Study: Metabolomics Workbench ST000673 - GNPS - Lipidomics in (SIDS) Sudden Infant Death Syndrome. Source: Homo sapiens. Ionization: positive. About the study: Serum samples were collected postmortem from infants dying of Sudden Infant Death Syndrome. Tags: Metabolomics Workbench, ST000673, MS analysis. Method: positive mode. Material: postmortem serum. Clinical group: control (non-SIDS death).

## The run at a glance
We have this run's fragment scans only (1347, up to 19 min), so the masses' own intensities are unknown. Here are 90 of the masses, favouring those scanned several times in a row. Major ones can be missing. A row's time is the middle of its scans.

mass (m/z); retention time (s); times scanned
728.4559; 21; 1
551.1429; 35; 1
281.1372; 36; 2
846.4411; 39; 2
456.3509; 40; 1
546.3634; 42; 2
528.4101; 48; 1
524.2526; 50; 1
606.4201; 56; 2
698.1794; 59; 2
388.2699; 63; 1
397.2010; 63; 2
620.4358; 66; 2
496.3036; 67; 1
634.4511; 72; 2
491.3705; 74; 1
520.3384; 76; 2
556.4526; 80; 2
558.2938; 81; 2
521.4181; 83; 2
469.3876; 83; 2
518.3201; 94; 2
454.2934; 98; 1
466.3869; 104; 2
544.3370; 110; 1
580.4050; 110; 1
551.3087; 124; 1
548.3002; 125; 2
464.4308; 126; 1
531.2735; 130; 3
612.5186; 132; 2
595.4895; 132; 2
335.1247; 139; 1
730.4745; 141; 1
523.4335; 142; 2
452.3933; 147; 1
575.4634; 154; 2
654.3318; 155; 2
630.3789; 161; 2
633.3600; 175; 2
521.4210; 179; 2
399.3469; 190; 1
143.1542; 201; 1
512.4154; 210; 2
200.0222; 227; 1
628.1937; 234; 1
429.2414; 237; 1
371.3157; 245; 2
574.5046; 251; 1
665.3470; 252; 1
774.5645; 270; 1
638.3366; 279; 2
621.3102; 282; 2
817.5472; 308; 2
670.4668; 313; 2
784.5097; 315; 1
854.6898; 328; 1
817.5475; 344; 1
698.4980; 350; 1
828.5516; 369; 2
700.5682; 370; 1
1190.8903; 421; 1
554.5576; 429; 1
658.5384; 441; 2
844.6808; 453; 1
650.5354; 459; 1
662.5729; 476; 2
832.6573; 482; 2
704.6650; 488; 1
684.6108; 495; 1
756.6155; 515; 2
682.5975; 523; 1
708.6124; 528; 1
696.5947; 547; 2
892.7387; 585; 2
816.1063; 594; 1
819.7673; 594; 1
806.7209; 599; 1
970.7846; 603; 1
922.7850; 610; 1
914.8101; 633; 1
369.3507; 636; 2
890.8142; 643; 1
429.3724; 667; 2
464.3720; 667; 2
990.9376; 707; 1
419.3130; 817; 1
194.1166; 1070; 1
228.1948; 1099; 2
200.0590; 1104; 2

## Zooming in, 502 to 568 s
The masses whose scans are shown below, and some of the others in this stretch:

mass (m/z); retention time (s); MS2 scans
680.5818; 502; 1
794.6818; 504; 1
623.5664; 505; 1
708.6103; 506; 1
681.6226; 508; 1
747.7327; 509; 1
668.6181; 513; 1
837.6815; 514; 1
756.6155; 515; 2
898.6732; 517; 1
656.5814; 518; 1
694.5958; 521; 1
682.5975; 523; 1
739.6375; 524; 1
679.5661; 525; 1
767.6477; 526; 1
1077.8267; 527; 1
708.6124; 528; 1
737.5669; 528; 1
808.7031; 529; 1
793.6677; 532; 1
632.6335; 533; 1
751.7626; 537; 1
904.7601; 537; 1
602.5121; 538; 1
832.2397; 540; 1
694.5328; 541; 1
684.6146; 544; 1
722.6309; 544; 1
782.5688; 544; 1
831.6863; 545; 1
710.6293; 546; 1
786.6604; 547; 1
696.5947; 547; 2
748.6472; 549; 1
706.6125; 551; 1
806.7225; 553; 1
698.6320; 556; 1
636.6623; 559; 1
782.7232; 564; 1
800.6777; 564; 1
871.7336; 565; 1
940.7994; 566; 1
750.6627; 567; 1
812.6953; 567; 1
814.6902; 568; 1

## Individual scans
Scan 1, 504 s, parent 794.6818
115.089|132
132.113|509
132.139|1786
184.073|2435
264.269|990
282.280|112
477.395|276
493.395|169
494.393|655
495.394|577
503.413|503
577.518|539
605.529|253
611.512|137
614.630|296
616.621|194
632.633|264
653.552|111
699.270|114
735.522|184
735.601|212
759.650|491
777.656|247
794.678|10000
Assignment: Losses from the precursor: NH3 to 777.656, C6H10O5 to 632.633. By mass alone: 132.139 C7H18NO+, 132.113 C5H14N3O+.

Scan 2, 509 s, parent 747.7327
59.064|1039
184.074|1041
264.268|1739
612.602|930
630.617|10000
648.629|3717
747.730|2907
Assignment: Tentatively the lipid Cer 48:3;O2 (C48H91NO3, [M+NH4]+).
Peaks: 747.730 = C48H95N2O3+ (precursor) | 648.629 = C42H82NO3+ | 630.617 = C42H80NO2+ | 264.268 = C18H34N+

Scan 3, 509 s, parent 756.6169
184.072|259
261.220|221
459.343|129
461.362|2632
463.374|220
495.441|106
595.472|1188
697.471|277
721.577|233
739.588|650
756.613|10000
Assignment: [M+NH4]+ of TG 44:6, C47H78O6 (rule-based lipid annotation).
Peaks: 756.613 = C47H82NO6+ (precursor) | 739.588 = C47H79O6+ | 721.577 = C47H77O5+ | 595.472 = C39H63O4+ | 495.441 = C31H59O4+ | 461.362 = C29H49O4+ | 261.220 = C18H29O+

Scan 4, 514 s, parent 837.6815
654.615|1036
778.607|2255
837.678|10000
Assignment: Probably SM 42:1;O2, C47H95N2O6P, as [M+Na]+.
Peaks: 837.678 = C47H95N2NaO6P+ (precursor) | 778.607 = C44H86NNaO6P+

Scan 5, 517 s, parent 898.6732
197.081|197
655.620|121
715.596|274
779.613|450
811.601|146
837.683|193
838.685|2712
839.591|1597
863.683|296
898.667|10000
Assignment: C52H94NNaO7P+; most likely C52H94NO7P as [M+Na]+. No structure assigned. Class: Glycerophospholipids.
Peaks: 898.667 = C52H94NNaO7P+ (precursor) | 839.591 = C49H85NaO7P+ | 197.081 = C10H13O4+

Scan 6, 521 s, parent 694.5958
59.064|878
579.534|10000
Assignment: Candidate ion formulas, none certain: C42H80NO6+, score 0.64. If right, neutral C42H76O6, [M+NH4]+.

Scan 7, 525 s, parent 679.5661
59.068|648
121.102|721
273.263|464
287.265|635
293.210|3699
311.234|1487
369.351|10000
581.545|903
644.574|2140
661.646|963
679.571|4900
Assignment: Ion formula probably C45H75O4+. Class: Steroids and steroid derivatives.
Peaks: 679.571 = C45H75O4+ (precursor) | 369.351 = C27H45+ | 293.210 = C18H29O3+ | 121.102 = C9H13+

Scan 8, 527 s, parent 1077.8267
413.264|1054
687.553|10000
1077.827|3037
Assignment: Ion formula probably C56H117O18+. Another ion of the same compound would help confirm this.

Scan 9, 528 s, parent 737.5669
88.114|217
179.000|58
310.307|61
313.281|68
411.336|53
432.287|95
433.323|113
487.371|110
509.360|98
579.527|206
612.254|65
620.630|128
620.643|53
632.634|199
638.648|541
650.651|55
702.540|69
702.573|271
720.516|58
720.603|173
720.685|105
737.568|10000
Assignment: Ion formula probably C45H78NaO6+. Another ion of the same compound would help confirm this.

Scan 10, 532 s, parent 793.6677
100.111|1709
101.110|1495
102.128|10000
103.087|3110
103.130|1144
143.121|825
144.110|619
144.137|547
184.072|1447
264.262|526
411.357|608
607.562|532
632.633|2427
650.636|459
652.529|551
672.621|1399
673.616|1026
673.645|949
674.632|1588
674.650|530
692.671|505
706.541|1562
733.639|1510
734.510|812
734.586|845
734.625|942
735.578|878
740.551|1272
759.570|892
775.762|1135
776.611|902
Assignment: By mass alone: 103.087 C4H11N2O+, 102.128 C6H16N+, 100.111 C6H14N+.

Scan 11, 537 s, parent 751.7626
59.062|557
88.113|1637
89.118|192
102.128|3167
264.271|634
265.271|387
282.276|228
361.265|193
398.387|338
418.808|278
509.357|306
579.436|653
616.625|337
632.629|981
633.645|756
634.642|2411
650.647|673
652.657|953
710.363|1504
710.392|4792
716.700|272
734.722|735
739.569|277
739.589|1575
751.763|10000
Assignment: By mass alone: 102.128 C6H16N+, 88.113 C5H14N+.

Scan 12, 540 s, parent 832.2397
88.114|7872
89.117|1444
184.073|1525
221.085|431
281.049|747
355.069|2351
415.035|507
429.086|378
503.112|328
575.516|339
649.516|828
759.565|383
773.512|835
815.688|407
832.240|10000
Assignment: Reads as siloxane background ion. This scan alone may not settle the call.

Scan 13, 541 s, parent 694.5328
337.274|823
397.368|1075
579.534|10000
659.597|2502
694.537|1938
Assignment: The ion is C37H77NO8P+.

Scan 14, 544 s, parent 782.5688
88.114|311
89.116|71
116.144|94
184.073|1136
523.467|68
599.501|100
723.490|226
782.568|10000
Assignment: Ion formula probably C44H81NO8P+. Class: Glycerophospholipids.
Peaks: 782.568 = C44H81NO8P+ (precursor) | 599.501 = C39H67O4+ | 184.073 = C5H15NO4P+ | 116.144 = C7H18N+

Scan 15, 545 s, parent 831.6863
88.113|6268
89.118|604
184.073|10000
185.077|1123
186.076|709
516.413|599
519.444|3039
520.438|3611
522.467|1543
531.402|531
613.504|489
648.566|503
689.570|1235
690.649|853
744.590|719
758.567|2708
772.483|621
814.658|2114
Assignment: Losses from the precursor: NH3 to 814.658. By mass alone: 88.113 C5H14N+.

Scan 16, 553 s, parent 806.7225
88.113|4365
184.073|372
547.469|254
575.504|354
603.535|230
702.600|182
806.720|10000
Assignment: The ion is C50H96NO6+. This scan alone may not settle the call.

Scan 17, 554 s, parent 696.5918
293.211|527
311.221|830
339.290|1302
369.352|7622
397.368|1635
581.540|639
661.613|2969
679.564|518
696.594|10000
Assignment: C45H78NO4+; most likely C45H74O4 as [M+NH4]+. No structure assigned. Class: Steroids and steroid derivatives.
Peaks: 696.594 = C45H78NO4+ (precursor) | 679.564 = C45H75O4+ | 397.368 = C25H49O3+ | 369.352 = C27H45+ | 339.290 = C21H39O3+ | 311.221 = C18H31O4+ | 293.211 = C18H29O3+

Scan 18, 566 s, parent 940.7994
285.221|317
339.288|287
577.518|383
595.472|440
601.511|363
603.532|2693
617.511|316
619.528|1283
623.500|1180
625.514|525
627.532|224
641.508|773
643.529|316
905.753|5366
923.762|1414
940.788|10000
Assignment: Ion formula probably C59H106NO7+.

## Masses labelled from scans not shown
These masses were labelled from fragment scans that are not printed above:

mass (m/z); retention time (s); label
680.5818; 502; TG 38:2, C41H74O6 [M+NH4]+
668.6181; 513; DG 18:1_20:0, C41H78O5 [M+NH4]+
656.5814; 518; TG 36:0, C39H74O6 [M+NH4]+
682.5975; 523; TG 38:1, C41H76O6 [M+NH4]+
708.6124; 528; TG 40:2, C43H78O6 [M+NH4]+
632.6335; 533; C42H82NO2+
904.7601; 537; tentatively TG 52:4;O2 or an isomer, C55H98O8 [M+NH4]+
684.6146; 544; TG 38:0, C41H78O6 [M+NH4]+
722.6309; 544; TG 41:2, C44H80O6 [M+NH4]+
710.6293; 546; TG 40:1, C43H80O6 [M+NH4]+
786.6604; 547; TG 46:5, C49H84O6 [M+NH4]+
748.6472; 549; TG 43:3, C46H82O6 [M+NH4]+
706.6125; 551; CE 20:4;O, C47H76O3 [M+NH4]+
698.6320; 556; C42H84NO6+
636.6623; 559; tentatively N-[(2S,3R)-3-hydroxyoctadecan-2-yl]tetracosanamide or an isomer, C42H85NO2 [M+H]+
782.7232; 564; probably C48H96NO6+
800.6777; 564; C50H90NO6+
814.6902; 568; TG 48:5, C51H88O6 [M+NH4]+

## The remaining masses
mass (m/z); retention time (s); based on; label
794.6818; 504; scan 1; unknown
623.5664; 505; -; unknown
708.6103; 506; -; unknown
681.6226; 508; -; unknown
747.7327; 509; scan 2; tentatively Cer 48:3;O2, C48H91NO3 [M+NH4]+
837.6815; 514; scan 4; likely SM 42:1;O2, C47H95N2O6P [M+Na]+
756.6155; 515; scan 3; TG 44:6, C47H78O6 [M+NH4]+
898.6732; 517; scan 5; probably C52H94NO7P [M+Na]+
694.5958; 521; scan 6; unknown
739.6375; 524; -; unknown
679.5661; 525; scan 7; tentatively C45H75O4+
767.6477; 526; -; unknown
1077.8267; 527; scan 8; tentatively C56H117O18+
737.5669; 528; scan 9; tentatively C45H78NaO6+
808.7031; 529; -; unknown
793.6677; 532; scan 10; unknown
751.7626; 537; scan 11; unknown
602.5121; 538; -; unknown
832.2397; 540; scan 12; probably a siloxane background ion
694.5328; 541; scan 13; probably C37H77NO8P+
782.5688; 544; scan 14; tentatively C44H81NO8P+
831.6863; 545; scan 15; unknown
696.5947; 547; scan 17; probably C45H74O4 [M+NH4]+
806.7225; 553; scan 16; probably C50H96NO6+
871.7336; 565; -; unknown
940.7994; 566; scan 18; tentatively C59H106NO7+
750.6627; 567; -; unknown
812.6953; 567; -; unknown